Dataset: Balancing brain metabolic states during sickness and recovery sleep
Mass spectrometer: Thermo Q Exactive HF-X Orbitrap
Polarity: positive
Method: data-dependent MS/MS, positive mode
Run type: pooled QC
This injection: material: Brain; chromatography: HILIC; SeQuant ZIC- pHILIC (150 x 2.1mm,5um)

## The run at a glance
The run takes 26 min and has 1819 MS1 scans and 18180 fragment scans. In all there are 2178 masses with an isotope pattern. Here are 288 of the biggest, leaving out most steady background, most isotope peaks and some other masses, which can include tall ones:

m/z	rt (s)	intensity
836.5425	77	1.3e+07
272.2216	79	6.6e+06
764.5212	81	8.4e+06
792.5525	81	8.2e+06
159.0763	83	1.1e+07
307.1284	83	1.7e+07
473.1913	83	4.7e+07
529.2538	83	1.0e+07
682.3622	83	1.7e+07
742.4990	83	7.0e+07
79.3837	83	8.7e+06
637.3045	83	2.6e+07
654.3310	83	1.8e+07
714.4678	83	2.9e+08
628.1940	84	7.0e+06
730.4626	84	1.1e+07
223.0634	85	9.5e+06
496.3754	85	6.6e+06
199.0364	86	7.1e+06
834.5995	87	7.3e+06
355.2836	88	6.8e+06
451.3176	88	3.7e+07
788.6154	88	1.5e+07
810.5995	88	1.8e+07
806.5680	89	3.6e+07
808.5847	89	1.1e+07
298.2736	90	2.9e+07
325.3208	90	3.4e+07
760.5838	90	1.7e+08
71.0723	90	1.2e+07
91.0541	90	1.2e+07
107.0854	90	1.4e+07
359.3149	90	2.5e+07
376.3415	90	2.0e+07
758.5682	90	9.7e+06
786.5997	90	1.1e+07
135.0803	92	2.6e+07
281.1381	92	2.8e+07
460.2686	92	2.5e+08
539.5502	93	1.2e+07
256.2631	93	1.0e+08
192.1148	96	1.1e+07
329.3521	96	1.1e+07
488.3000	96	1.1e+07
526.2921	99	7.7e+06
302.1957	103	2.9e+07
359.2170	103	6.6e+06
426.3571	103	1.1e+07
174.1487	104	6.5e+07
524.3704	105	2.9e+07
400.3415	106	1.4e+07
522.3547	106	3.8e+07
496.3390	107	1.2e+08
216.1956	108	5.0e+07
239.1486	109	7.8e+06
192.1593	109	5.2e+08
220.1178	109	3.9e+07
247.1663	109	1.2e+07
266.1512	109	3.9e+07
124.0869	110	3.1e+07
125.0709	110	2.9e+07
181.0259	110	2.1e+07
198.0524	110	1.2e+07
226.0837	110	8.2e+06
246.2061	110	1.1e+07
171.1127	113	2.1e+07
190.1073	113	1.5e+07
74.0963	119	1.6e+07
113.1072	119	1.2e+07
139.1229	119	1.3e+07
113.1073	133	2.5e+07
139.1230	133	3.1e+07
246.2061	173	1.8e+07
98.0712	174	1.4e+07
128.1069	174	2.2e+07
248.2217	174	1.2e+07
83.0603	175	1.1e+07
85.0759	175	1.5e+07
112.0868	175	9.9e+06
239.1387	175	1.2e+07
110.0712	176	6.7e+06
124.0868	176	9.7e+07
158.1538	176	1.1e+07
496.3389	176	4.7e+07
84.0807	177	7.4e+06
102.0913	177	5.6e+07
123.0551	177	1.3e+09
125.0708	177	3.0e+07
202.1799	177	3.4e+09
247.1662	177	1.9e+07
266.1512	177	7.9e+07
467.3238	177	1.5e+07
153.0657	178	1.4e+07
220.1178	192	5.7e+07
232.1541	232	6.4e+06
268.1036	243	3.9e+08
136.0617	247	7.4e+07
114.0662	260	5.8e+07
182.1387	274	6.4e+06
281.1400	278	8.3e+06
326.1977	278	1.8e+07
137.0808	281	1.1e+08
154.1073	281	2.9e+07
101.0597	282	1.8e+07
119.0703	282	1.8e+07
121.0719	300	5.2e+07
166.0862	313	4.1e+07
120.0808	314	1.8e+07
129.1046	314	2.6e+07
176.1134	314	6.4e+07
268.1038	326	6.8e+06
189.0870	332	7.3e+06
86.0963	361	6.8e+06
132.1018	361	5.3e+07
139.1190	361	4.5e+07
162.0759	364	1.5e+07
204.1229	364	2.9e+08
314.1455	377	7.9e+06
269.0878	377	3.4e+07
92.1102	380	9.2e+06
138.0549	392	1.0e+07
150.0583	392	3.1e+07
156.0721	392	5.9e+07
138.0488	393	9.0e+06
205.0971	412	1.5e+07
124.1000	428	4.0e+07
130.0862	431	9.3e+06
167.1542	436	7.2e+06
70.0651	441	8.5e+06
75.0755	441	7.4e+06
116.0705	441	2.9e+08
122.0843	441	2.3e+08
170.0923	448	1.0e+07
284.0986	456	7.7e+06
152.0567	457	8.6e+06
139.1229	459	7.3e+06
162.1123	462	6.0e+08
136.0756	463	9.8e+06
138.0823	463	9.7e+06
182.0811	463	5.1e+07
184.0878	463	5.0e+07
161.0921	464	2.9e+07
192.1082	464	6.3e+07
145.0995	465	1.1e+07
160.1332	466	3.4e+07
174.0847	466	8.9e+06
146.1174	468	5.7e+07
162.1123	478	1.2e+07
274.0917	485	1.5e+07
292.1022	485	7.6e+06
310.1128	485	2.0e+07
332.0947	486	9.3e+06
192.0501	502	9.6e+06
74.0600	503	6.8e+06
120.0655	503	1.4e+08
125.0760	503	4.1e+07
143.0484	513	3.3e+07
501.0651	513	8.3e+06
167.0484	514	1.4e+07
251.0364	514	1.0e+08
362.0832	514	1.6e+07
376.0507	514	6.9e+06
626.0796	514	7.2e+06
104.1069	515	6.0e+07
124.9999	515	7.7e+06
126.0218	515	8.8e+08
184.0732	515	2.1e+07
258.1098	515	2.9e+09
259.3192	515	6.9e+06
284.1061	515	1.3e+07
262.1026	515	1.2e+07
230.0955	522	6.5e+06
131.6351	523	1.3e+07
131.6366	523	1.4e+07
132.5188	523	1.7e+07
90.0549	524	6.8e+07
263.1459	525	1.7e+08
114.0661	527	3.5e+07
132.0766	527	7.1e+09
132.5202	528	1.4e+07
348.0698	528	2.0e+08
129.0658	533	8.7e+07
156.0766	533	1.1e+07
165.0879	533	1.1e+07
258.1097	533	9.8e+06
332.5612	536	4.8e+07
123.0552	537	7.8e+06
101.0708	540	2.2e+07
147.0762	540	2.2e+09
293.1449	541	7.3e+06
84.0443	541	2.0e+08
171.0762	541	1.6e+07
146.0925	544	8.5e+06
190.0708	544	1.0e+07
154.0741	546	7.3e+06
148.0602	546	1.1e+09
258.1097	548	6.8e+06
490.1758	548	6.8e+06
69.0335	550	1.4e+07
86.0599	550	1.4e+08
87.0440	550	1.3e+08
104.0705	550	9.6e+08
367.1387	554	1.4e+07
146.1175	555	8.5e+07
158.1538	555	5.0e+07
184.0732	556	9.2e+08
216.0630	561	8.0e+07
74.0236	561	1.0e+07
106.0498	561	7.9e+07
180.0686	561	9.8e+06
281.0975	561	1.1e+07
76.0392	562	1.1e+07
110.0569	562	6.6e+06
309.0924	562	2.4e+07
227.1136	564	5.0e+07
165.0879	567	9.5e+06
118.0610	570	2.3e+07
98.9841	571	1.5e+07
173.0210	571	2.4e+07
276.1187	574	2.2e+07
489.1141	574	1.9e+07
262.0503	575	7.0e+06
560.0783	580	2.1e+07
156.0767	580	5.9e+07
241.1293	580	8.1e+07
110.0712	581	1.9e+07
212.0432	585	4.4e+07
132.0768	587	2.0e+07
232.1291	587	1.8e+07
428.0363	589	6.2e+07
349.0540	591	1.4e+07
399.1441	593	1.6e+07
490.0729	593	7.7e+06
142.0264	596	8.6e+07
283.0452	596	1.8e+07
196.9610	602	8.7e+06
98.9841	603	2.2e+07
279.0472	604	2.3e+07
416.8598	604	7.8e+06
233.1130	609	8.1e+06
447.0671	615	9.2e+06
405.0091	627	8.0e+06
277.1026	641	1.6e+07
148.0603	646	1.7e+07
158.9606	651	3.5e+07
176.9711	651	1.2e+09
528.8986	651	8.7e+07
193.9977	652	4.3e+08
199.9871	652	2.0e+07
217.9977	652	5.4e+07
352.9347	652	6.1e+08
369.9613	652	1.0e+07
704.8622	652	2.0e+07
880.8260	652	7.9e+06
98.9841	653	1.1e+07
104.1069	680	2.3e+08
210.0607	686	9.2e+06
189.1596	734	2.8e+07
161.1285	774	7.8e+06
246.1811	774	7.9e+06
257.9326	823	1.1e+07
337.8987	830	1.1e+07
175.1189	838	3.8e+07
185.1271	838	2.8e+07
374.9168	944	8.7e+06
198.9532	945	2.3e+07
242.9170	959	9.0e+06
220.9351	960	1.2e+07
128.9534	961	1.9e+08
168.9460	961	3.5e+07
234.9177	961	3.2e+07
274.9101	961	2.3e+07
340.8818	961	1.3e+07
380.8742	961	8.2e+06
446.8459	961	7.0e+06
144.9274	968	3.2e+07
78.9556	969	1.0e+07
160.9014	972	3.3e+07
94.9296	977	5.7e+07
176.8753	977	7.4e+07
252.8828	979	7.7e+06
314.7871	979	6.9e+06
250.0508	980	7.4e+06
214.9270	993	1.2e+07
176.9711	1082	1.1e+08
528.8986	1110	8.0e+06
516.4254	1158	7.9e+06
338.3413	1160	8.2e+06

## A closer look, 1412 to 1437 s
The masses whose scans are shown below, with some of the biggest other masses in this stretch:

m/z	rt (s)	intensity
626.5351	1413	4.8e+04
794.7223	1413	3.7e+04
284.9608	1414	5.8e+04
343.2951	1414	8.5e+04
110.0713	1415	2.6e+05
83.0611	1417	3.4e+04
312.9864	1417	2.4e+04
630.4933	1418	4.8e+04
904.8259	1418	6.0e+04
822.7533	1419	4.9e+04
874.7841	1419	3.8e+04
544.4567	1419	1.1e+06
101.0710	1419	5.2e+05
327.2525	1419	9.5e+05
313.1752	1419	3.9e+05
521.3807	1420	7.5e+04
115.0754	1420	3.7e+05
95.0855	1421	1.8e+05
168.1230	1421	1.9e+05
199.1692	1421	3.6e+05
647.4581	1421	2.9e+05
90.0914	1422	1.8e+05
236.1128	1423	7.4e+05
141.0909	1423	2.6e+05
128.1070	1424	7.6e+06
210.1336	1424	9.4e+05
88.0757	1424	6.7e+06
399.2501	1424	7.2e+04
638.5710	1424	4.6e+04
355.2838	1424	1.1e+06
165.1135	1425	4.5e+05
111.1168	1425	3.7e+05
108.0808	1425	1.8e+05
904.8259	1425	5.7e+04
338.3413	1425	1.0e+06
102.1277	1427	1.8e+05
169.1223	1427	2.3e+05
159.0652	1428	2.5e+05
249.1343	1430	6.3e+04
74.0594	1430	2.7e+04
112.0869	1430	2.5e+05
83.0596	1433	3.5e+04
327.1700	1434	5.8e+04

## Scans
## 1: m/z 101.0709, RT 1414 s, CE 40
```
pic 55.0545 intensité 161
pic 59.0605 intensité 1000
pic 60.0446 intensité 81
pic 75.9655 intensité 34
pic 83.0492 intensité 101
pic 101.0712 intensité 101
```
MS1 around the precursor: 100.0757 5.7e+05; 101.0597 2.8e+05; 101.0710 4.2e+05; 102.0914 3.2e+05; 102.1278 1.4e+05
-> Likely formula C4H8N2O ([M+H]+, ion C4H9N2O+).
Fragment ions: 101.0712 precursor; 60.0446 C2H6NO+ (C2H3N lost); 59.0605 C2H7N2+ (C2H2O lost)

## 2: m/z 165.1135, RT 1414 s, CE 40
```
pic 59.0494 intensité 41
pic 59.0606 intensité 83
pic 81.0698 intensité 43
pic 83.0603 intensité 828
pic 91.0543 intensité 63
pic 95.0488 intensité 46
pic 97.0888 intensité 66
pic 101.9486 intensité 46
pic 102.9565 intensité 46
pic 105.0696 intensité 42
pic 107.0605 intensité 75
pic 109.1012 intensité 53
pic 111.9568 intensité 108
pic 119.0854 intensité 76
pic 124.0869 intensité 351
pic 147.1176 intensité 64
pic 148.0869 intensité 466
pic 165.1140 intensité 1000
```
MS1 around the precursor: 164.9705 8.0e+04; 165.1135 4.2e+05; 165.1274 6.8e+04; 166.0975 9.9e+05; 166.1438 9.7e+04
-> Composition C8H13N4+; not identified further.
Fragment ions: 165.1140 precursor; 148.0869 C8H10N3+ (NH3 lost); 124.0869 C6H10N3+ (C2H3N lost); 107.0605 C6H7N2+ (C2H6N2 lost); 83.0603 C4H7N2+ (C4H6N2 lost); 81.0698 C6H9+ (C2H4N4 lost); 59.0606 C2H7N2+ (C6H6N2 lost)

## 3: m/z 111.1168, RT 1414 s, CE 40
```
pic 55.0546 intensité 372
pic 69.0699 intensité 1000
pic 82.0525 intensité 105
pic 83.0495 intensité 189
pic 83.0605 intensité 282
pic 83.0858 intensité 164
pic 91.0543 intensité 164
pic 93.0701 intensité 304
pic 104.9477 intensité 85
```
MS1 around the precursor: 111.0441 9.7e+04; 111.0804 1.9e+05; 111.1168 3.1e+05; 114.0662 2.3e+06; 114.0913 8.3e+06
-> Likely formula C8H16O ([M+H-H2O]+, ion C8H15+). This scan alone may not settle the call. The spectrum may be mixed.
Chance of each structure for C8H16O [M+H-H2O]+: Octanal, CCCCCCCC=O, p=0.32; 2-Octanone, CCCCCCC(C)=O, p=0.07; 1-Octen-3-ol, C=CC(O)CCCCC, p=0.06; none of these, p=0.55
Fragment ions: 83.0858 C6H11+ (C2H4 lost); 69.0699 C5H9+ (C3H6 lost); 55.0546 C4H7+ (C4H8 lost)

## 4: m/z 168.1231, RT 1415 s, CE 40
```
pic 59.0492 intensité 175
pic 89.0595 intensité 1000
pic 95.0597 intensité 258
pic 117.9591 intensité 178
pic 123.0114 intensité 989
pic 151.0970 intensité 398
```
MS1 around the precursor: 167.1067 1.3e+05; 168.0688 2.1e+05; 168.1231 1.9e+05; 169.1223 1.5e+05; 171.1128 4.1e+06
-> Likely formula C6H14O4 ([M+NH4]+, ion C6H18NO4+). Class: Organooxygen compounds.
Chance of each structure for C6H14O4 [M+NH4]+: Triethylene glycol, OCCOCCOCCO, p=0.58; none of these, p=0.42
Fragment ions: 151.0970 C6H15O4+ (NH3 lost); 89.0595 C4H9O2+; 59.0492 C3H7O+

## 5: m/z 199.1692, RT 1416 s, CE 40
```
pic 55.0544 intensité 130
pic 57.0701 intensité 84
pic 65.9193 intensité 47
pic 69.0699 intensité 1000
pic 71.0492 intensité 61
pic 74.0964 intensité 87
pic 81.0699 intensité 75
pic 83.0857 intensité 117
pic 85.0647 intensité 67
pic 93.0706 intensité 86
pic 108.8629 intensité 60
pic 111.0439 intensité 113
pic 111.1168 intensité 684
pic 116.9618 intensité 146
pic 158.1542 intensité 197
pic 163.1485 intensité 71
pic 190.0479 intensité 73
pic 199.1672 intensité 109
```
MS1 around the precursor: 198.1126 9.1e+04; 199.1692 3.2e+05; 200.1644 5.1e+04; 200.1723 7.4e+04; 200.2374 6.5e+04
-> Composition C12H23O2+; not identified further.
Fragment ions: 199.1672 precursor; 163.1485 C12H19+ (2 H2O lost); 111.1168 C8H15+ (C4H8O2 lost); 93.0706 C7H9+; 85.0647 C5H9O+ (C7H14O lost); 83.0857 C6H11+ (C6H12O2 lost); 81.0699 C6H9+ (C6H14O2 lost); 71.0492 C4H7O+ (C8H16O lost); 69.0699 C5H9+ (C7H14O2 lost); 57.0701 C4H9+ (C8H14O2 lost); 55.0544 C4H7+ (C8H16O2 lost)

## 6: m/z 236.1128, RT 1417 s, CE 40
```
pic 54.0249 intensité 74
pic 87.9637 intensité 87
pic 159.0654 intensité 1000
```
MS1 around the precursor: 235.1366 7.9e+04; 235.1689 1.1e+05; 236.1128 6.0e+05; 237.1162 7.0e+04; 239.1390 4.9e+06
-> Tentatively triacetin, CC(=O)OCC(COC(C)=O)OC(C)=O or a related isomer (C9H14O6, [M+NH4]+).
Chance of each structure for C9H14O6 [M+NH4]+: triacetin, CC(=O)OCC(COC(C)=O)OC(C)=O, p=0.48; dimethyl 3-acetyloxypentanedioate, COC(=O)CC(CC(=O)OC)OC(C)=O, p=0.04; none of these, p=0.48
Fragment ions: 159.0654 C7H11O4+ (C2H7NO2 lost)

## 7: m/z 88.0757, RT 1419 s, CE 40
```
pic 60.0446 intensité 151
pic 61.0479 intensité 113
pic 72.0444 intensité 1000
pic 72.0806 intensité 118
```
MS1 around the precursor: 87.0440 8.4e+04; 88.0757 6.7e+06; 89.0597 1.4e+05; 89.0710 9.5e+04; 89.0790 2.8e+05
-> Composition C4H10NO+; not identified further. May be an in-source fragment.
Fragment ions: 72.0444 C3H6NO+ (CH4 lost); 60.0446 C2H6NO+ (C2H4 lost)

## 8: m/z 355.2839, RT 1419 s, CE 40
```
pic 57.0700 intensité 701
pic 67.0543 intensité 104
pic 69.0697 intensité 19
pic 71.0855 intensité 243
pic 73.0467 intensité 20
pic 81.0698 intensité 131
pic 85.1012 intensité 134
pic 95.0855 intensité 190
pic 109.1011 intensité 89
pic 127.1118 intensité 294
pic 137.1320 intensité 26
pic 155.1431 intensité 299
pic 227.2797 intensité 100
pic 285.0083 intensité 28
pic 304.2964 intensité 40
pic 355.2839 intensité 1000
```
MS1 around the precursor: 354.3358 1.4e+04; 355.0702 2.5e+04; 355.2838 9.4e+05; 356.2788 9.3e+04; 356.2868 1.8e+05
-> Composition C21H39O4+; not identified further. May be an in-source fragment.
Fragment ions: 355.2839 precursor; 155.1431 C10H19O+; 127.1118 C8H15O+; 109.1011 C8H13+; 95.0855 C7H11+; 85.1012 C6H13+; 81.0698 C6H9+; 71.0855 C5H11+; 67.0543 C5H7+; 57.0700 C4H9+

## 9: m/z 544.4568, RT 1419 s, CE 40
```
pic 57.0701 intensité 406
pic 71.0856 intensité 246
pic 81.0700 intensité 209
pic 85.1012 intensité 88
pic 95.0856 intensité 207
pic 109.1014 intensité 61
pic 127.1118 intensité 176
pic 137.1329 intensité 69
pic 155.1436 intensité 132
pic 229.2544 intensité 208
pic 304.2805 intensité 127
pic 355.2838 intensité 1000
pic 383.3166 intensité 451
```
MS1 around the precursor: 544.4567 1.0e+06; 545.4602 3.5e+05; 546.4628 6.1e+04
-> Likely formula C31H58O6 ([M+NH4]+, ion C31H62NO6+). Class: Glycerolipids.
Fragment ions: 383.3166 C23H43O4+ (C8H19NO2 lost); 355.2838 C21H39O4+ (C10H23NO2 lost); 155.1436 C10H19O+; 137.1329 C10H17+; 127.1118 C8H15O+; 109.1014 C8H13+; 95.0856 C7H11+; 85.1012 C6H13+; 81.0700 C6H9+; 71.0856 C5H11+; 57.0701 C4H9+

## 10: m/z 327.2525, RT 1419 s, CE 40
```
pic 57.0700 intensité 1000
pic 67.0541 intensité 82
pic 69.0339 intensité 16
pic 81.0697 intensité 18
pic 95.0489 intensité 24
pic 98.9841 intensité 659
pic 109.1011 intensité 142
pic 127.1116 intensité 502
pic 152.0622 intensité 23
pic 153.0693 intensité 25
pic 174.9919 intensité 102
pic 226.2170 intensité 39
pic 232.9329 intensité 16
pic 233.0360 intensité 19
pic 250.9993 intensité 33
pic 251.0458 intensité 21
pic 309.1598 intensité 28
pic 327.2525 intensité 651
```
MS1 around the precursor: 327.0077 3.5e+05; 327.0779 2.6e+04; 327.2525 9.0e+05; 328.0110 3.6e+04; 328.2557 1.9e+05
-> Composition C19H35O4+; not identified further. May be an in-source fragment.
Fragment ions: 327.2525 precursor; 127.1116 C8H15O+; 109.1011 C8H13+; 67.0541 C5H7+; 57.0700 C4H9+

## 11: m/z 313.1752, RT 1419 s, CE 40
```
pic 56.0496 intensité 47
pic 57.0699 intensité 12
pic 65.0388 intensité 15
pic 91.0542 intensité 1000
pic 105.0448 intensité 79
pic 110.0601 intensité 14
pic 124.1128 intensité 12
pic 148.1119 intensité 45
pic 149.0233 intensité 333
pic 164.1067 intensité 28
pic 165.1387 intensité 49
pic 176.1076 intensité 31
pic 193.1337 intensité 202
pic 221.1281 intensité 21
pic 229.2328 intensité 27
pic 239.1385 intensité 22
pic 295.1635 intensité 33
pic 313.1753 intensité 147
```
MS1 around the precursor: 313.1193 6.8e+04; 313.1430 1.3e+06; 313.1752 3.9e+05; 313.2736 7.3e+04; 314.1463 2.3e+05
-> Ranked ion formulas (unconfirmed): C15H25N2O5+, score 0.93. Top candidate: [M+H]+ of C15H24N2O5. If C15H25N2O5+: peaks explained: 193.1337 C11H17N2O+, 165.1387 C10H17N2+, 149.0233 C8H5O3+, 148.1119 C10H14N+, 105.0448 C6H5N2+, 91.0542 C7H7+, 56.0496 C3H6N+. The spectrum may be mixed.

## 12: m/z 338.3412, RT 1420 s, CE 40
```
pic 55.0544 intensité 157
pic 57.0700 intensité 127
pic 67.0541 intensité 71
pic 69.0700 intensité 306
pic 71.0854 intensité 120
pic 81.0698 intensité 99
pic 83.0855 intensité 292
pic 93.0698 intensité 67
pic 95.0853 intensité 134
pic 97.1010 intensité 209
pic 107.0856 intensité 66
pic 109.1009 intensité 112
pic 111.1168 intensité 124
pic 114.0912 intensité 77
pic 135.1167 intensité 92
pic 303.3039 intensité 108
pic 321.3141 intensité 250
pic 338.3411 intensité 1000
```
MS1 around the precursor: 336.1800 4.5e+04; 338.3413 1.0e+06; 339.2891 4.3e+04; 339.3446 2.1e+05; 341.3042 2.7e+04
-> C22H43NO, seen as [M+H]+: FA 22:1 amide. Double-bond position and branching are not determined.
Fragment ions: 338.3411 precursor; 321.3141 C22H41O+ (NH3 lost); 303.3039 C22H39+ (H2O + NH3 lost); 135.1167 C10H15+; 114.0912 C6H12NO+; 111.1168 C8H15+; 109.1009 C8H13+; 107.0856 C8H11+; 97.1010 C7H13+; 95.0853 C7H11+; 93.0698 C7H9+; 83.0855 C6H11+; 81.0698 C6H9+; 71.0854 C5H11+; 69.0700 C5H9+; 67.0541 C5H7+; 57.0700 C4H9+; 55.0544 C4H7+

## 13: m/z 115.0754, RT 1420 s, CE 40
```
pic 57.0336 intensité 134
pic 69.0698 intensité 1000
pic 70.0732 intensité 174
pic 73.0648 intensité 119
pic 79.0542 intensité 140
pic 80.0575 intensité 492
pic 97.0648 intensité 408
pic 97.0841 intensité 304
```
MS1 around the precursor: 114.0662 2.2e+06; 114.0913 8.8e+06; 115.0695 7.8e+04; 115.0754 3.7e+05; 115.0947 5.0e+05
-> Likely formula C6H10O2 ([M+H]+, ion C6H11O2+). Class: Lactones.
Chance of each structure for C6H10O2 [M+H]+: Caprolactone, O=C1CCCCCO1, p=0.26; Hexane-2,5-dione, CC(=O)CCC(C)=O, p=0.04; Gamma-Caprolactone, CCC1CCC(=O)O1, p=0.04; 3,4-hexanedione, CCC(=O)C(=O)CC, p=0.04; none of these, p=0.62
Fragment ions: 97.0648 C6H9O+ (H2O lost); 79.0542 C6H7+ (2 H2O lost); 73.0648 C4H9O+ (C2H2O lost); 69.0698 C5H9+ (CH2O2 lost); 57.0336 C3H5O+ (C3H6O lost)

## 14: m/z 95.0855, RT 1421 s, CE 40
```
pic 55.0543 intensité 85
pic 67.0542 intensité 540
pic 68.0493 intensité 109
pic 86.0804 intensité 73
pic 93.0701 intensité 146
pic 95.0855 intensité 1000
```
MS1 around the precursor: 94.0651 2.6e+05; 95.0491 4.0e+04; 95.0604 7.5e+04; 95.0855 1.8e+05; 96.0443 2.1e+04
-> Composition C7H11+; not identified further.
Fragment ions: 95.0855 precursor; 67.0542 C5H7+ (C2H4 lost); 55.0543 C4H7+ (C3H4 lost)

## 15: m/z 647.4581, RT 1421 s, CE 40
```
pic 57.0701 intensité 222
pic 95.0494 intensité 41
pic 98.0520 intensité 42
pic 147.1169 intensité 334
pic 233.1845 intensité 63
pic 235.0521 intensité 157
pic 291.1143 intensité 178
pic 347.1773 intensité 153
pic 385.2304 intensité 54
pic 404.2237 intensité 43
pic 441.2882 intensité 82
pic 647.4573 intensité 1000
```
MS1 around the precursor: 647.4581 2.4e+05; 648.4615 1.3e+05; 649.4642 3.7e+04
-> Likely formula C42H63O3P ([M+H]+, ion C42H64O3P+). Class: Benzene and substituted derivatives.
Fragment ions: 647.4573 precursor; 347.1773 C20H28O3P+; 291.1143 C16H20O3P+; 235.0521 C12H12O3P+; 147.1169 C11H15+; 57.0701 C4H9+

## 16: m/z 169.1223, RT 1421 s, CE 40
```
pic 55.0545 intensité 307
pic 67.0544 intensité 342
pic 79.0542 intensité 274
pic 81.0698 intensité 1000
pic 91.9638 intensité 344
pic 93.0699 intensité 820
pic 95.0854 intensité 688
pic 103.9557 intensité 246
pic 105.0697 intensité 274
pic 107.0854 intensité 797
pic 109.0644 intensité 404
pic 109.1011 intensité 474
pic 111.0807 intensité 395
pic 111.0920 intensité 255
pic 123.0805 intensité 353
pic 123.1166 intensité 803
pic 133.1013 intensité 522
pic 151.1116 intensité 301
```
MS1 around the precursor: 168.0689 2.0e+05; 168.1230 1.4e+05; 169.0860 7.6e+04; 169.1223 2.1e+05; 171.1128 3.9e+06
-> Composition C10H17O2+; not identified further. Class: Lactones.
Fragment ions: 151.1116 C10H15O+ (H2O lost); 133.1013 C10H13+ (2 H2O lost); 123.1166 C9H15+ (CH2O2 lost); 123.0805 C8H11O+ (C2H6O lost); 111.0807 C7H11O+ (C3H6O lost); 109.1011 C8H13+ (C2H4O2 lost); 109.0644 C7H9O+ (C3H8O lost); 107.0854 C8H11+ (C2H6O2 lost); 105.0697 C8H9+; 95.0854 C7H11+ (C3H6O2 lost); 93.0699 C7H9+ (C3H8O2 lost); 81.0698 C6H9+ (C4H8O2 lost); 79.0542 C6H7+ (C4H10O2 lost); 67.0544 C5H7+ (C5H10O2 lost); 55.0545 C4H7+ (C6H10O2 lost)

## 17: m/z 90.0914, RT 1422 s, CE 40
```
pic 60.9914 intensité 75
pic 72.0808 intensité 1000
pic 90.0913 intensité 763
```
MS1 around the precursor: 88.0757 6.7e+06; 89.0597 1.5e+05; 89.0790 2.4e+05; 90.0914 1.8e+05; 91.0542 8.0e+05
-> Likely formula C4H11NO ([M+H]+, ion C4H12NO+).
Chance of each structure for C4H11NO [M+H]+: Dimethylethanolamine, CN(C)CCO, p=0.21; 2-(ethylamino)ethanol, CCNCCO, p=0.04; none of these, p=0.75
Fragment ions: 90.0913 precursor; 72.0808 C4H10N+ (H2O lost)

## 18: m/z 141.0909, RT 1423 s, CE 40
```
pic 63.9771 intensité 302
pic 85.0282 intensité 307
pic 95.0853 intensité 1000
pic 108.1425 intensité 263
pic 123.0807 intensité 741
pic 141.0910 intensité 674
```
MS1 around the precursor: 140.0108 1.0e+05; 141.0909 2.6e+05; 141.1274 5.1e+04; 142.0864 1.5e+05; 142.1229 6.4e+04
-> Composition C8H13O2+; not identified further.
Fragment ions: 141.0910 precursor; 123.0807 C8H11O+ (H2O lost); 95.0853 C7H11+ (CH2O2 lost); 85.0282 C4H5O2+ (C4H8 lost)

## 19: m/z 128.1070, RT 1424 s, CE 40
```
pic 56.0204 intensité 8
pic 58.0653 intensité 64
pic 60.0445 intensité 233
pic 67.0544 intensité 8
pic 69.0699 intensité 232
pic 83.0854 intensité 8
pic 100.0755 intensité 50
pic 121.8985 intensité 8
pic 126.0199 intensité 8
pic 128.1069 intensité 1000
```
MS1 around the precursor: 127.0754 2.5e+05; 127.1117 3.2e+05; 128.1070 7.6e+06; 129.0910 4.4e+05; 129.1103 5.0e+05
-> Composition C7H14NO+; not identified further.
Fragment ions: 128.1069 precursor; 100.0755 C5H10NO+ (C2H4 lost); 69.0699 C5H9+ (C2H5NO lost); 60.0445 C2H6NO+ (C5H8 lost); 58.0653 C3H8N+ (C4H6O lost)

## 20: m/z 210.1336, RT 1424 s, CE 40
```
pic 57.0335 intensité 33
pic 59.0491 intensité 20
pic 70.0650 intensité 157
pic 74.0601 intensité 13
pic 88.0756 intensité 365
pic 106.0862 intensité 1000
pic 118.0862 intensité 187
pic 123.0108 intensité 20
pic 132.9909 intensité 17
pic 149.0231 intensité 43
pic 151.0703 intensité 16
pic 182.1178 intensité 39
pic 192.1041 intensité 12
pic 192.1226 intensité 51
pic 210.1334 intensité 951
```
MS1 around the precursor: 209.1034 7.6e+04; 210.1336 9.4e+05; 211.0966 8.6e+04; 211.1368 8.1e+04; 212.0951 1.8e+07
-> [M+H]+ of C8H19NO5; probably bis-tris, OCCN(CCO)C(CO)(CO)CO or a near isomer. Class: Organonitrogen compounds.
Chance of each structure for C8H19NO5 [M+H]+: bis-tris, OCCN(CCO)C(CO)(CO)CO, p=0.44; none of these, p=0.56
Fragment ions: 210.1334 precursor; 192.1226 C8H18NO4+ (H2O lost); 118.0862 C5H12NO2+ (C3H8O3 lost); 106.0862 C4H12NO2+ (C4H8O3 lost); 88.0756 C4H10NO+ (C4H10O4 lost); 70.0650 C4H8N+

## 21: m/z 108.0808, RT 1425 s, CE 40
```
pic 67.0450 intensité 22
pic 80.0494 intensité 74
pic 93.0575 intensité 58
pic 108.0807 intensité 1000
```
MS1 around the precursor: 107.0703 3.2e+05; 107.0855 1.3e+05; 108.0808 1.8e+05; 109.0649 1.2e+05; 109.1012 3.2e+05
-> Likely formula C7H9N ([M+H]+, ion C7H10N+).
Chance of each structure for C7H9N [M+H]+: 3-ethylpyridine, CCc1cccnc1, p=0.16; 4-Methylaniline, Cc1ccc(N)cc1, p=0.15; 2-ethylpyridine, CCc1ccccn1, p=0.04; none of these, p=0.65
Fragment ions: 108.0807 precursor; 93.0575 C6H7N+•; 80.0494 C5H6N+ (C2H4 lost)

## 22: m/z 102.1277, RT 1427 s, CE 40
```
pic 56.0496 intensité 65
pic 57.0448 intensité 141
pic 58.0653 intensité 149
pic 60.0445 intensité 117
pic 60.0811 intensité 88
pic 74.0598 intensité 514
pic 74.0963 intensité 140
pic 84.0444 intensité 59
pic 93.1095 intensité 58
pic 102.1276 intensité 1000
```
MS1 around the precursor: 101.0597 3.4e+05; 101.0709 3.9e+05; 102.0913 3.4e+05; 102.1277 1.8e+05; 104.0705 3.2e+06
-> Composition C6H16N+; not identified further. May be an in-source fragment. The spectrum may be mixed.

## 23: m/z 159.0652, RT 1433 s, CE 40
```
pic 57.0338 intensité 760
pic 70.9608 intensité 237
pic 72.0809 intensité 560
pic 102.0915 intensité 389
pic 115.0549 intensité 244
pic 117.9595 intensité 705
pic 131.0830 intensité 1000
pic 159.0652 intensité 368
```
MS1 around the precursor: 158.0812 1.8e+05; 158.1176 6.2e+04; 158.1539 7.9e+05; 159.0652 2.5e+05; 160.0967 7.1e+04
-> Tentative composition C7H11O4+. This scan alone may not settle the call.

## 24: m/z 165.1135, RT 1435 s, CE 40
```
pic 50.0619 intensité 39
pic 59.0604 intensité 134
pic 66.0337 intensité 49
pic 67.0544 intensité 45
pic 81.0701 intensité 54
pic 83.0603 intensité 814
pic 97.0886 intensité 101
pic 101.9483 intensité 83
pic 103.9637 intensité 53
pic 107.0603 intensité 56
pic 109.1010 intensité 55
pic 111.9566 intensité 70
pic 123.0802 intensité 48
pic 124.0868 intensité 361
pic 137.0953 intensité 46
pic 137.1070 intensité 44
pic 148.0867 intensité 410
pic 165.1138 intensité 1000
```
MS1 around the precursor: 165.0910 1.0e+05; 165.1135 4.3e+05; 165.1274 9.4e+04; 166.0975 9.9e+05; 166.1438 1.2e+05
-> Composition C8H13N4+; not identified further.
Fragment ions: 165.1138 precursor; 148.0867 C8H10N3+ (NH3 lost); 124.0868 C6H10N3+ (C2H3N lost); 107.0603 C6H7N2+ (C2H6N2 lost); 83.0603 C4H7N2+ (C4H6N2 lost); 81.0701 C6H9+ (C2H4N4 lost); 67.0544 C5H7+ (C3H6N4 lost); 66.0337 C4H4N+ (C4H9N3 lost); 59.0604 C2H7N2+ (C6H6N2 lost)

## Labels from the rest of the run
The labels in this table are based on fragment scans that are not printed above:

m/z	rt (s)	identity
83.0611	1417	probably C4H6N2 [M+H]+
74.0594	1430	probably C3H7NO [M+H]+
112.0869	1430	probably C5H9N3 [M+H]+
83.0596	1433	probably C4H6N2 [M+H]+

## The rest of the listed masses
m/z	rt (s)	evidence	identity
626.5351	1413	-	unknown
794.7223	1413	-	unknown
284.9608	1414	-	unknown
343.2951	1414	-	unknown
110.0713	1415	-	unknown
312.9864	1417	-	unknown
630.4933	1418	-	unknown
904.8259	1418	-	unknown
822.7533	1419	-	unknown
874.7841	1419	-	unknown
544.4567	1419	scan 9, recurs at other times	probably C31H58O6 [M+NH4]+ (perhaps background, or a peak's tail)
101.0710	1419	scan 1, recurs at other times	probably C4H8N2O [M+H]+ (perhaps background, or a peak's tail)
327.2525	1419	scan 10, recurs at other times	probably C19H35O4+ (perhaps background, or a peak's tail)
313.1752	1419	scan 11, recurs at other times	unknown (perhaps background, or a peak's tail)
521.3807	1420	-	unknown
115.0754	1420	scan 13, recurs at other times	probably C6H10O2 [M+H]+ (perhaps background, or a peak's tail)
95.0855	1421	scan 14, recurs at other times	C7H11+ (perhaps background, or a peak's tail)
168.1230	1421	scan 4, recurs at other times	probably C6H14O4 [M+NH4]+ (perhaps background, or a peak's tail)
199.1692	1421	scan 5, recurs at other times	C12H23O2+ (perhaps background, or a peak's tail)
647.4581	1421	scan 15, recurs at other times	probably C42H63O3P [M+H]+ (perhaps background, or a peak's tail)
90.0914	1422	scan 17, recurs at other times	probably C4H11NO [M+H]+ (perhaps background, or a peak's tail)
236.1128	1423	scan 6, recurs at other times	tentatively triacetin or an isomer, C9H14O6 [M+NH4]+ (perhaps background, or a peak's tail)
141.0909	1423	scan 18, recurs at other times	C8H13O2+ (perhaps background, or a peak's tail)
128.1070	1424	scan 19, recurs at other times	C7H14NO+ (perhaps background, or a peak's tail)
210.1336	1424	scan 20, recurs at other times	likely bis-tris or an isomer, C8H19NO5 [M+H]+, usually a lab contaminant (perhaps background, or a peak's tail)
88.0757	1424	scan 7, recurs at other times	C4H10NO+ (perhaps background, or a peak's tail)
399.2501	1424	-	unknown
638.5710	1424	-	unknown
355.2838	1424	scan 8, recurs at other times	C21H39O4+ (perhaps background, or a peak's tail)
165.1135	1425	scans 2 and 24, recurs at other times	C8H13N4+ (perhaps background, or a peak's tail)
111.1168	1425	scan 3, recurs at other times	probably C8H16O [M+H-H2O]+ (the spectrum may be mixed) (perhaps background, or a peak's tail)
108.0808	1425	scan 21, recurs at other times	probably C7H9N [M+H]+ (perhaps background, or a peak's tail)
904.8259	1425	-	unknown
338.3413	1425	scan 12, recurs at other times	putatively FA 22:1 amide, C22H43NO [M+H]+, usually a lab contaminant (perhaps background, or a peak's tail)
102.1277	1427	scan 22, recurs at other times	probably C6H16N+ (the spectrum may be mixed) (perhaps background, or a peak's tail)
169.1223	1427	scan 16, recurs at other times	C10H17O2+ (perhaps background, or a peak's tail)
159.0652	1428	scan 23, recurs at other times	tentatively C7H11O4+ (perhaps background, or a peak's tail)
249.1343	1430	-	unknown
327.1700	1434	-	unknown